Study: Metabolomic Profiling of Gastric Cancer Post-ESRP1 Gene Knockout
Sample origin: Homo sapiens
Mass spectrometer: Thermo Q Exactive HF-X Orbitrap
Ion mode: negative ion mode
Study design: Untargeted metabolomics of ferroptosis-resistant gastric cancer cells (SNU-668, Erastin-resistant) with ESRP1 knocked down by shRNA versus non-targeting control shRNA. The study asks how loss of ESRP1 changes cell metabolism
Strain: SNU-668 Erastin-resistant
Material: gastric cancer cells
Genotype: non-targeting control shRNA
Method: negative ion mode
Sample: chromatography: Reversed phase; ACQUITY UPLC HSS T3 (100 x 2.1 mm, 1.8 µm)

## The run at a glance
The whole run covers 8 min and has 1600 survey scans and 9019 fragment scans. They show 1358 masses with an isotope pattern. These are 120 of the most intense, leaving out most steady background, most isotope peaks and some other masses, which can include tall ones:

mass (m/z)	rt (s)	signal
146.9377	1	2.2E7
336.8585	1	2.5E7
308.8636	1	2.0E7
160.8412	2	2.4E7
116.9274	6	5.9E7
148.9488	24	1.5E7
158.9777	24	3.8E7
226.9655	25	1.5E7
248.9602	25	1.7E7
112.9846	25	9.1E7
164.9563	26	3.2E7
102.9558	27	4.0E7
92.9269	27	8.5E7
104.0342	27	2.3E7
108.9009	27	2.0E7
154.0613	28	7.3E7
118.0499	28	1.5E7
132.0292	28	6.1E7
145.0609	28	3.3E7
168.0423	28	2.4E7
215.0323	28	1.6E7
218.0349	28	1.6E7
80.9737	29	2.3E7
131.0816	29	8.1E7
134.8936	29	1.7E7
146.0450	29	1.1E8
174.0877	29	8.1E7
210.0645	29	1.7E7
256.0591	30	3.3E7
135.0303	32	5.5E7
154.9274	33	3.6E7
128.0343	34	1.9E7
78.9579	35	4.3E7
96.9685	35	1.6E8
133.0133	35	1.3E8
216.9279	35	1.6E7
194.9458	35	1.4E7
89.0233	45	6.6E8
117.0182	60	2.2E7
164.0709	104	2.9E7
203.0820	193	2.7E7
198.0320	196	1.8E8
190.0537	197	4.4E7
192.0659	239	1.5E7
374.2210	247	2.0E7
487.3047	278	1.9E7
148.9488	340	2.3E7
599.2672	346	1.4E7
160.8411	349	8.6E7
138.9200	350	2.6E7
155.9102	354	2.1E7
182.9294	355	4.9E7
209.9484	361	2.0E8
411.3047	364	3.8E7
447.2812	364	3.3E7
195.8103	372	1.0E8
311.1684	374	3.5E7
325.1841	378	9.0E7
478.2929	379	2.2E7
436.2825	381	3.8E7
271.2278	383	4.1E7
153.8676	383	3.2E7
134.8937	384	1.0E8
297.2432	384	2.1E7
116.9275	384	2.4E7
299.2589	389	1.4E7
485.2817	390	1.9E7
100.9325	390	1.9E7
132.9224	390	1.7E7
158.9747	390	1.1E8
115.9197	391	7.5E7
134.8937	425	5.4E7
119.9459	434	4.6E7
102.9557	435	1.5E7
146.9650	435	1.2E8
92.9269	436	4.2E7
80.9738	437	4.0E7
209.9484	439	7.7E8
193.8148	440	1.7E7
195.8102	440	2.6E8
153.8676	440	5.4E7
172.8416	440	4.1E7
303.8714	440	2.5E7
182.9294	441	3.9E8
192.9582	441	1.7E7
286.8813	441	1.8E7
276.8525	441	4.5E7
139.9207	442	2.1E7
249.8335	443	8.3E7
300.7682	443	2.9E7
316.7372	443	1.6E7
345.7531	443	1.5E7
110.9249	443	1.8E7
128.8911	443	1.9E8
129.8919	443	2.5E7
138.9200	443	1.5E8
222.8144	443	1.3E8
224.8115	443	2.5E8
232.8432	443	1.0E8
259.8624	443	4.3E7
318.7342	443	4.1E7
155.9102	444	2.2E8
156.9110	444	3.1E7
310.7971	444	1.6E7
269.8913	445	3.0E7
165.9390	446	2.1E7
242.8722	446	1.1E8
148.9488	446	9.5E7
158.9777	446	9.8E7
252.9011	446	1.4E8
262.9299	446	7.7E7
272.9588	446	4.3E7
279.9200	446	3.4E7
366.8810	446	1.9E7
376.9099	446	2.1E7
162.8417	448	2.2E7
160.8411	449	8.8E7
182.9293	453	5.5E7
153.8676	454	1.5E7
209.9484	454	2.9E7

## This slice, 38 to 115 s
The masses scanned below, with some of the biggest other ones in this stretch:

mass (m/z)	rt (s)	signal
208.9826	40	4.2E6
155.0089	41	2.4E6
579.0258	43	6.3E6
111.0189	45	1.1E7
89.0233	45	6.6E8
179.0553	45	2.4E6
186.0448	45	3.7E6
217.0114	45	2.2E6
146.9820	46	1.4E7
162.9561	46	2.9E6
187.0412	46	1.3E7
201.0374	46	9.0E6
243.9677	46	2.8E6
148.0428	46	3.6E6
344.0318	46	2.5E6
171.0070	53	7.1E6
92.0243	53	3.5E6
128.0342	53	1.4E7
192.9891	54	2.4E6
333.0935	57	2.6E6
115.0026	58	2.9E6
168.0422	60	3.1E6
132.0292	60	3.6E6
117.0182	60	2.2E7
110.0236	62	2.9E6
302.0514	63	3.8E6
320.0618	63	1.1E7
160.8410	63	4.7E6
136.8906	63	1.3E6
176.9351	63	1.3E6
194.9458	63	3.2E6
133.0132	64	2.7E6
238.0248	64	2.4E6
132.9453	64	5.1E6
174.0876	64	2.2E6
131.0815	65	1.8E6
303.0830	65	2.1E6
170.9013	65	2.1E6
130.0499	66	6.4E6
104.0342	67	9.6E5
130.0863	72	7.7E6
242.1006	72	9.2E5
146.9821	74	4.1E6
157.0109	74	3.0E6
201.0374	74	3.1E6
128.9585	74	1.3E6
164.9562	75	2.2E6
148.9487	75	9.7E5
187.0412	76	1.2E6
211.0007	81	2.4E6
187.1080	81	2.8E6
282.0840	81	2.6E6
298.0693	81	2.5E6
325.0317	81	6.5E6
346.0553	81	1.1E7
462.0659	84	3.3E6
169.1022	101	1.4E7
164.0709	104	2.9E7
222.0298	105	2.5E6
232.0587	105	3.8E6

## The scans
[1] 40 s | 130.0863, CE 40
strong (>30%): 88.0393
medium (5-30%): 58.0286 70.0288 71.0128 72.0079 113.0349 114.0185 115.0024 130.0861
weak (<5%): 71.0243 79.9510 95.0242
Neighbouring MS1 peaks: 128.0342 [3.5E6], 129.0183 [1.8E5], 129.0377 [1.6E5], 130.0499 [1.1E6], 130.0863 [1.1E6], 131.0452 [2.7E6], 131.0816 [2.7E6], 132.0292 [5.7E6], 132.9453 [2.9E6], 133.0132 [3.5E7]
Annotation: Likely formula C6H13NO2 ([M-H]-, ion C6H12NO2-). Estimated probability 0.78. The spectrum may be mixed.
Peaks:
130.0861 = C6H12NO2- precursor
88.0393 = C3H6NO2- (loss of C3H6)
72.0079 = C2H2NO2- (loss of C4H10)
71.0128 = C3H3O2- (loss of C3H9N)
70.0288 = C3H4NO- (loss of C3H8O)
58.0286 = C2H4NO- (loss of C4H8O)

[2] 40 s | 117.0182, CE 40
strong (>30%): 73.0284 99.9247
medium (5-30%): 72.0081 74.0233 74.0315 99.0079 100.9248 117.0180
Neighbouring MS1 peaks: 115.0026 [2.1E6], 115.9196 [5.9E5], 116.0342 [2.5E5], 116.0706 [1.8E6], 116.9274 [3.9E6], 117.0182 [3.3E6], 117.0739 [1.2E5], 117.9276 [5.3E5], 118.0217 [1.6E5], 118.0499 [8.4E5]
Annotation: Mass differences fit CO2 to 73.0284. Formula: undetermined. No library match. The spectrum may be mixed.

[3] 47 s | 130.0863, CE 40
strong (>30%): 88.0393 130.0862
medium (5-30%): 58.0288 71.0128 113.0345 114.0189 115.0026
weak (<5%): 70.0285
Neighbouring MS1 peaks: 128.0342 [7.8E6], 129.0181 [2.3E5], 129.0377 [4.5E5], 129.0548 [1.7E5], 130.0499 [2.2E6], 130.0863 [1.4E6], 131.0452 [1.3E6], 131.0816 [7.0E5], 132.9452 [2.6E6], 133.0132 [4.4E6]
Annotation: Likely formula C6H13NO2 ([M-H]-, ion C6H12NO2-). Estimated probability 0.78. The spectrum may be mixed.
Peaks:
130.0862 = C6H12NO2- precursor
88.0393 = C3H6NO2- (loss of C3H6)
71.0128 = C3H3O2- (loss of C3H9N)
70.0285 = C3H4NO- (loss of C3H8O)
58.0288 = C2H4NO- (loss of C4H8O)

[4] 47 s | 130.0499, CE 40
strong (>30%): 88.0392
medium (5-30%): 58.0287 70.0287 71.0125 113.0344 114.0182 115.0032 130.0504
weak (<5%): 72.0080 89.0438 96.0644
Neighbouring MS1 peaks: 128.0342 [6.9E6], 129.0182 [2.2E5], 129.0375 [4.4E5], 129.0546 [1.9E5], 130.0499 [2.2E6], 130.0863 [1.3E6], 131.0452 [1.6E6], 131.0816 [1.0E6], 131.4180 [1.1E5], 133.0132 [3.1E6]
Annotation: Likely formula C5H9NO3 ([M-H]-, ion C5H8NO3-). Estimated probability 0.88.
Ranked candidates for C5H9NO3 [M-H]-:
N-acetylalanine, CC(=O)NC(C)C(=O)O: 0.45
2-(1-hydroxyethenylamino)propanoic acid, C=C(O)NC(C)C(=O)O: 0.04
none of these: 0.51
Peaks:
130.0504 = C5H8NO3- precursor
114.0182 = C4H4NO3- (loss of CH4)
88.0392 = C3H6NO2- (loss of C2H2O)
72.0080 = C2H2NO2- (loss of C3H6O)
71.0125 = C3H3O2- (loss of C2H5NO)
70.0287 = C3H4NO- (loss of C2H4O2)
58.0287 = C2H4NO- (loss of C3H4O2)

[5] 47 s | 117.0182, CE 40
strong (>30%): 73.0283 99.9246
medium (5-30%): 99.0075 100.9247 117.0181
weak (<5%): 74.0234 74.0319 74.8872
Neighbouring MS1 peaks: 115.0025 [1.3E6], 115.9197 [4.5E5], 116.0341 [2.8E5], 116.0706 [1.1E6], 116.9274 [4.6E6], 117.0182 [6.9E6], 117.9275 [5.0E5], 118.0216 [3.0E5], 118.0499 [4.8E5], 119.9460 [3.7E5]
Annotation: Mass differences fit H2O to 99.0075, CO2 to 73.0283. Formula: undetermined. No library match.

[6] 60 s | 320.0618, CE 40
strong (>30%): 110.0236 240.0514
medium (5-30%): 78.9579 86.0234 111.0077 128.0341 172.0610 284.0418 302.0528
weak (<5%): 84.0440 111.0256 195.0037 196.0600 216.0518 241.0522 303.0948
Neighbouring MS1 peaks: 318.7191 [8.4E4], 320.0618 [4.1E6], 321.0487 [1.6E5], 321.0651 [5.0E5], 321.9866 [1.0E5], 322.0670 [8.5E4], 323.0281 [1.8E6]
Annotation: Tentative composition C11H14NO10-. This ion alone may not settle the call. Estimated probability 0.81.
Peaks:
172.0610 = C7H10NO4-
128.0341 = C5H6NO3-
111.0077 = C5H3O3-
110.0236 = C5H4NO2-
86.0234 = C3H4NO2-

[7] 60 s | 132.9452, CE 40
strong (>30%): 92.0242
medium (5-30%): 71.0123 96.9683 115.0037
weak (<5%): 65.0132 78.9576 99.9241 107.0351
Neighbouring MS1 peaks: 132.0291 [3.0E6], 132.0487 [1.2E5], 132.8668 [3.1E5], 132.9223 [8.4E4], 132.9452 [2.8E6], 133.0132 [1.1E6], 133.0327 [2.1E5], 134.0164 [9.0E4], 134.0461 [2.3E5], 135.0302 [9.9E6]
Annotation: Mass differences fit HCl to 96.9683. Formula: undetermined. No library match.

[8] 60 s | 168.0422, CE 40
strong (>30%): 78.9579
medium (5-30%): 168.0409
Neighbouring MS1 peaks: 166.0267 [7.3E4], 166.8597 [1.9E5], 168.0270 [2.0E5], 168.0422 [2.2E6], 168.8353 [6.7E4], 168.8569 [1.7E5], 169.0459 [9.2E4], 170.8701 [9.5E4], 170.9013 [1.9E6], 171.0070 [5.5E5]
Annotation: Tentatively Demanyl phosphate, CN(C)CCOP(=O)(O)O (C4H12NO4P, [M-H]-). Estimated probability 0.67. Likely class: Organic phosphoric acids and derivatives.
Ranked candidates for C4H12NO4P [M-H]-:
Demanyl phosphate, CN(C)CCOP(=O)(O)O: 0.67
none of these: 0.33
Peaks:
168.0409 = C4H11NO4P- precursor
78.9579 = O3P- (loss of C4H11NO)

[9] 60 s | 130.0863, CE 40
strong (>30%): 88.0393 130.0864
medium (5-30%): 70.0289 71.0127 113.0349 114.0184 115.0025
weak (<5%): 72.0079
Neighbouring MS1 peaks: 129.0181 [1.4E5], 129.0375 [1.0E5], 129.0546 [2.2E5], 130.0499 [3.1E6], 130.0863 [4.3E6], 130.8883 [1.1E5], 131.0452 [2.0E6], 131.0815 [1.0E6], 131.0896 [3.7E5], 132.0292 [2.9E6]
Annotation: Likely formula C6H13NO2 ([M-H]-, ion C6H12NO2-). Estimated probability 0.78.
Peaks:
130.0864 = C6H12NO2- precursor
88.0393 = C3H6NO2- (loss of C3H6)
71.0127 = C3H3O2- (loss of C3H9N)
70.0289 = C3H4NO- (loss of C3H8O)

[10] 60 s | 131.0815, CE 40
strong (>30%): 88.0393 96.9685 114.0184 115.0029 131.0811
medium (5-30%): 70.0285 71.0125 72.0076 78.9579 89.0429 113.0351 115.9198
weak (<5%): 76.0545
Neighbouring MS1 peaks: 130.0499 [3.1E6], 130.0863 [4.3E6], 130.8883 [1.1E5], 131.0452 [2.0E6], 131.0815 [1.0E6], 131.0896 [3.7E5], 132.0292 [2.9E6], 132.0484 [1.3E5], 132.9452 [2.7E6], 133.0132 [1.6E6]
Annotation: Likely formula C5H12N2O2 ([M-H]-, ion C5H11N2O2-). Much of the strong signal is not assigned to this ion. The spectrum may be mixed.

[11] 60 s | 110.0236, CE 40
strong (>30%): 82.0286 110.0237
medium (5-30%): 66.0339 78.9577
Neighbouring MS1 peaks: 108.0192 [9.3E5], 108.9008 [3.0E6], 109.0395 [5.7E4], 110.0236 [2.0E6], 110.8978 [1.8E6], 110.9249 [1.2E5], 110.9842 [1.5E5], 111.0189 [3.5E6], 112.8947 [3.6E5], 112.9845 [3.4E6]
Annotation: Appears at about the same time as scan 6, whose fragments include this mass, so it may be a piece broken off in the ion source. Going by this scan only: Likely formula C5H5NO2 ([M-H]-, ion C5H4NO2-). Estimated probability 0.89.
Ranked candidates for C5H5NO2 [M-H]-:
2,3-Dihydroxypyridine, Oc1cccnc1O: 0.26
2,5-Dihydroxypyridine, Oc1ccc(O)nc1: 0.12
3,4-dihydroxypyridine, Oc1ccncc1O: 0.07
none of these: 0.55
Peaks:
110.0237 = C5H4NO2- precursor
82.0286 = C4H4NO- (loss of CO)
66.0339 = C4H4N- (loss of CO2)

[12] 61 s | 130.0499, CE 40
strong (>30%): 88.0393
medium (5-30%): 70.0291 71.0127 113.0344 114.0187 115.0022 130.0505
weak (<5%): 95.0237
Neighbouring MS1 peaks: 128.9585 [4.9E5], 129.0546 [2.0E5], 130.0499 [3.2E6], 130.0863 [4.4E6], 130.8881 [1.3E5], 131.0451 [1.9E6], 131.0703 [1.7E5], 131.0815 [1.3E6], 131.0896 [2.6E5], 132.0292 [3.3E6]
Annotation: Likely formula C5H9NO3 ([M-H]-, ion C5H8NO3-). Estimated probability 0.88. The spectrum may be mixed.
Ranked candidates for C5H9NO3 [M-H]-:
N-acetylalanine, CC(=O)NC(C)C(=O)O: 0.45
2-(1-hydroxyethenylamino)propanoic acid, C=C(O)NC(C)C(=O)O: 0.04
none of these: 0.51
Peaks:
130.0505 = C5H8NO3- precursor
114.0187 = C4H4NO3- (loss of CH4)
88.0393 = C3H6NO2- (loss of C2H2O)
71.0127 = C3H3O2- (loss of C2H5NO)
70.0291 = C3H4NO- (loss of C2H4O2)

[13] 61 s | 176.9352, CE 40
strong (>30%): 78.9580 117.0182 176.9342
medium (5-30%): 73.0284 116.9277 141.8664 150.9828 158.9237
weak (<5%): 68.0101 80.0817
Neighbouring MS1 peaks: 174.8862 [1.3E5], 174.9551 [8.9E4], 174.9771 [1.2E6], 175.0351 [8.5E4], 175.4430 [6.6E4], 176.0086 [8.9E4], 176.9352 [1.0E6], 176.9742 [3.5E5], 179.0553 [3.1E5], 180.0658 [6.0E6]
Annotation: Mass differences fit H2O to 158.9237, H3PO4 to 78.9580. Formula: undetermined. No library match.

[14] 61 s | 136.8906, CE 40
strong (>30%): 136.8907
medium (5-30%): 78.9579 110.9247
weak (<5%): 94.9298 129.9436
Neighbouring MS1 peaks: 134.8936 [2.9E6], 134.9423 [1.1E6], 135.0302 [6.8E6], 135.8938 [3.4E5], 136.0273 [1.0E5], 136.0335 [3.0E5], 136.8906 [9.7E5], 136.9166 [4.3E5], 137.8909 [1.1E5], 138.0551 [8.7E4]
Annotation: Likely inorganic or metal-containing ion. This scan alone may not settle the call. Estimated probability 0.78.

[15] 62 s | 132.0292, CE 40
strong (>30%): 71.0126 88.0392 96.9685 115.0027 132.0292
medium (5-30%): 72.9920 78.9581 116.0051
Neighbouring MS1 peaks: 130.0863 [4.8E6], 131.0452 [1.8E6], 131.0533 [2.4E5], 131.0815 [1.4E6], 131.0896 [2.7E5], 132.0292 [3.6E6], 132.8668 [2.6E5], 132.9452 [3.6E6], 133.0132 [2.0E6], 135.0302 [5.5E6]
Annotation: Tentatively Aspartic acid, NC(CC(=O)O)C(=O)O or a related isomer (C4H7NO4, [M-H]-). Estimated probability 0.57.
Ranked candidates for C4H7NO4 [M-H]-:
Aspartic acid, NC(CC(=O)O)C(=O)O: 0.47
4-amino-2-hydroxy-4-oxobutanoic acid, NC(=O)CC(O)C(=O)O: 0.09
none of these: 0.44
Peaks:
132.0292 = C4H6NO4- precursor
115.0027 = C4H3O4- (loss of NH3)
88.0392 = C3H6NO2- (loss of CO2)
72.9920 = C2HO3- (loss of C2H5NO)
71.0126 = C3H3O2- (loss of CH3NO2)

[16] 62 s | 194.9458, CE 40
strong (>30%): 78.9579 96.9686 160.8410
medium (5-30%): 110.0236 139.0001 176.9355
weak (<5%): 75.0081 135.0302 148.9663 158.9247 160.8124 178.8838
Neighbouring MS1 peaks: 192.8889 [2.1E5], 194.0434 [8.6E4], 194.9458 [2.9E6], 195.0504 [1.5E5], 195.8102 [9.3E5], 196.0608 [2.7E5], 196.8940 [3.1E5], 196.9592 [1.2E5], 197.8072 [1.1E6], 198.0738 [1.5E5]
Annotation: Likely inorganic or metal-containing ion. Estimated probability 0.80.

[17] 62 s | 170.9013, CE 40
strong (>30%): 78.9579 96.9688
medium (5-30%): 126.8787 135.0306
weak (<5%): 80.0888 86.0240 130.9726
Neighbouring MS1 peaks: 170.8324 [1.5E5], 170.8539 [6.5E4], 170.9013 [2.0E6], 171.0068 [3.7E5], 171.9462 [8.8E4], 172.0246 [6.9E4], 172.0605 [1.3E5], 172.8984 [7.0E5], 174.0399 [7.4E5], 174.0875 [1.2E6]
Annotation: Likely inorganic or metal-containing ion. Estimated probability 0.80.

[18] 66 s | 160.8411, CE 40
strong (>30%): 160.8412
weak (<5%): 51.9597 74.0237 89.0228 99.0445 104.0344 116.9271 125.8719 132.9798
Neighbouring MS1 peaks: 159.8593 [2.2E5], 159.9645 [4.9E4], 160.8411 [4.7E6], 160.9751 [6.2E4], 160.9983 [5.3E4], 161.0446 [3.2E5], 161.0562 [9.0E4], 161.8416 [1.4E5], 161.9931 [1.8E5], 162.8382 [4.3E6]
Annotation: Likely inorganic or metal-containing ion. This scan alone may not settle the call. Estimated probability 0.78.

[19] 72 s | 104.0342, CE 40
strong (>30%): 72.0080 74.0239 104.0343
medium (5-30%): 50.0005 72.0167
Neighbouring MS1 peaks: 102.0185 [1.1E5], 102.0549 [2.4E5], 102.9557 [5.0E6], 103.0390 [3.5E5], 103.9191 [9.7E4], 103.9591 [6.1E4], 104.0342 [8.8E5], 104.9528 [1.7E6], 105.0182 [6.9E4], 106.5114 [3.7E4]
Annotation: Likely formula C3H7NO3 ([M-H]-, ion C3H6NO3-). Estimated probability 0.89.
Ranked candidates for C3H7NO3 [M-H]-:
SERINE, NC(CO)C(=O)O: 0.15
2,3-dihydroxypropanamide, NC(=O)C(O)CO: 0.04
none of these: 0.81
Peaks:
104.0343 = C3H6NO3- precursor
74.0239 = C2H4NO2- (loss of CH2O)
72.0080 = C2H2NO2- (loss of CH4O)

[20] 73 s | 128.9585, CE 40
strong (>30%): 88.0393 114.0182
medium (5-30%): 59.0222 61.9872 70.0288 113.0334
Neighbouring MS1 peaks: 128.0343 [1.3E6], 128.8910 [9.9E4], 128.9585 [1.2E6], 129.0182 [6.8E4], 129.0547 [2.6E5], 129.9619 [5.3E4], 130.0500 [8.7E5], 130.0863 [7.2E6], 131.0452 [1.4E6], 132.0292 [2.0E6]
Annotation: Tentative composition C3HN2S2-. This scan alone may not settle the call. Much of the strong signal is not assigned to this ion.

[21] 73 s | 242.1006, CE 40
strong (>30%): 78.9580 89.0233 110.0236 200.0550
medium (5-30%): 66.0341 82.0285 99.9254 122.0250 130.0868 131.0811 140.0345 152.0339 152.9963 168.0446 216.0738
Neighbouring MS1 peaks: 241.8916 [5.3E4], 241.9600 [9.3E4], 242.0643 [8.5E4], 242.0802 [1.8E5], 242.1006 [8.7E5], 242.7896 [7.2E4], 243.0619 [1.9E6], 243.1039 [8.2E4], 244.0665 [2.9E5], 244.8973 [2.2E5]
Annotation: Formula: undetermined. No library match.

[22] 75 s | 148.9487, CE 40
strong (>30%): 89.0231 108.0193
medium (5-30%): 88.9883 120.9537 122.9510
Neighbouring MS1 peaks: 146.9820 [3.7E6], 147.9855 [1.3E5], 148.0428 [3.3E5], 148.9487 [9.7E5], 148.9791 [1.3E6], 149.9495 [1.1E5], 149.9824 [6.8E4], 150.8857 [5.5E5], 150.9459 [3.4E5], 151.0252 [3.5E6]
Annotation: Likely inorganic or metal-containing ion. Estimated probability 0.80. The spectrum may be mixed.

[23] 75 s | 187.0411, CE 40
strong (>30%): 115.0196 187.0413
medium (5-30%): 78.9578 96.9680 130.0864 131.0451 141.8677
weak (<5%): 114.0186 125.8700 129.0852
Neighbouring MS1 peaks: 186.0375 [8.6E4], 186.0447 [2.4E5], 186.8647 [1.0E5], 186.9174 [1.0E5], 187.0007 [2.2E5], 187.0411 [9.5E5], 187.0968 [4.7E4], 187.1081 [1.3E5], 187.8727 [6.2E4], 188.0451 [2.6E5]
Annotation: Formula: undetermined. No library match.

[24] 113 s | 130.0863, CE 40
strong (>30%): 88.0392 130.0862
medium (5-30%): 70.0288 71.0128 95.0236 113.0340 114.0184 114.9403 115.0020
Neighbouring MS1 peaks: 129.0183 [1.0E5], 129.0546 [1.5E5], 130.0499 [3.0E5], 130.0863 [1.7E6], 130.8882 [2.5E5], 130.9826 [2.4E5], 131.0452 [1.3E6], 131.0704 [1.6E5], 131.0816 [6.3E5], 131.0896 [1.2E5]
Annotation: Likely formula C6H13NO2 ([M-H]-, ion C6H12NO2-).

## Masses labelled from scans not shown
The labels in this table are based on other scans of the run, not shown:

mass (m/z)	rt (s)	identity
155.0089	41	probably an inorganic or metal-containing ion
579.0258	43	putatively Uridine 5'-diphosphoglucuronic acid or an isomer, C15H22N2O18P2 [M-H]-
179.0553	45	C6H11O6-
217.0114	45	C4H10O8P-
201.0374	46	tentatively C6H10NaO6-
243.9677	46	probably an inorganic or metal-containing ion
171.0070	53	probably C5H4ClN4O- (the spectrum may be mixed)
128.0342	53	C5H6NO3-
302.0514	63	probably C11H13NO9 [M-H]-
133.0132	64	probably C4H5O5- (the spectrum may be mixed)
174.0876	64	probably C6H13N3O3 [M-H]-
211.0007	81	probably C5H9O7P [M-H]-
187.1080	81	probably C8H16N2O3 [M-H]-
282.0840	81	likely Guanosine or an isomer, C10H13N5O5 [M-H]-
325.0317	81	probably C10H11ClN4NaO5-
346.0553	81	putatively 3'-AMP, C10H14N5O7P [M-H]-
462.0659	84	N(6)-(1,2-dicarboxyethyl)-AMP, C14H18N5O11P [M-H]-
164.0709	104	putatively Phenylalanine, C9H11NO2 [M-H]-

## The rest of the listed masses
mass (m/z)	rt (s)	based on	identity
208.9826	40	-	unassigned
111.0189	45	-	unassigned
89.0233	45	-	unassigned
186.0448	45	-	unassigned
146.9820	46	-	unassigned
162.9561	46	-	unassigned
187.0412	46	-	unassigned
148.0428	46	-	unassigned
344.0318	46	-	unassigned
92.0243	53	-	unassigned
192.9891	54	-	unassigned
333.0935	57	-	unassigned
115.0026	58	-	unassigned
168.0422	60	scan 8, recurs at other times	tentatively Demanyl phosphate, C4H12NO4P [M-H]- (perhaps background, or a peak's tail)
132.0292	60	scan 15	tentatively Aspartic acid or an isomer, C4H7NO4 [M-H]-
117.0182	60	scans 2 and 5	unassigned
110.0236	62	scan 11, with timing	C5H4NO2-, probably an in-source fragment of the molecule that gives 320.0618 (tentatively C11H14NO10-)
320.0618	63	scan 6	tentatively C11H14NO10-
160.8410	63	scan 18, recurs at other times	probably an inorganic or metal-containing ion (perhaps background, or a peak's tail)
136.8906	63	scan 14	probably an inorganic or metal-containing ion
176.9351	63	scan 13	unassigned
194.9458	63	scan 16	probably an inorganic or metal-containing ion
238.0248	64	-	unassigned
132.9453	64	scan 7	unassigned
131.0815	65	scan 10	probably C5H12N2O2 [M-H]- (the spectrum may be mixed)
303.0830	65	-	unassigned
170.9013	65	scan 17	probably an inorganic or metal-containing ion
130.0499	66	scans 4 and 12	probably C5H9NO3 [M-H]-
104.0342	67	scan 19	probably C3H7NO3 [M-H]-
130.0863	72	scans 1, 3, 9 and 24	probably C6H13NO2 [M-H]- (the spectrum may be mixed)
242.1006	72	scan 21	unassigned
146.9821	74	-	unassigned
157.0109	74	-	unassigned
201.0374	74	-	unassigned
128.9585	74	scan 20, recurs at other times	tentatively C3HN2S2- (the spectrum may be mixed) (perhaps background, or a peak's tail)
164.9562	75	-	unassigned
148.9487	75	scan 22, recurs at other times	probably an inorganic or metal-containing ion (perhaps background, or a peak's tail)
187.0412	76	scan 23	unassigned
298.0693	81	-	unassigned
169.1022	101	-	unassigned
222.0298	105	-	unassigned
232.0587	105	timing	probably [M-H+HCOONa]- of the molecule that gives 164.0709 (putatively Phenylalanine)

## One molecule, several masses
- At 104 s, 2 masses probably come from one molecule, putatively Phenylalanine (C9H11NO2): 164.0709 [M-H]- and 232.0587 [M-H+HCOONa]-.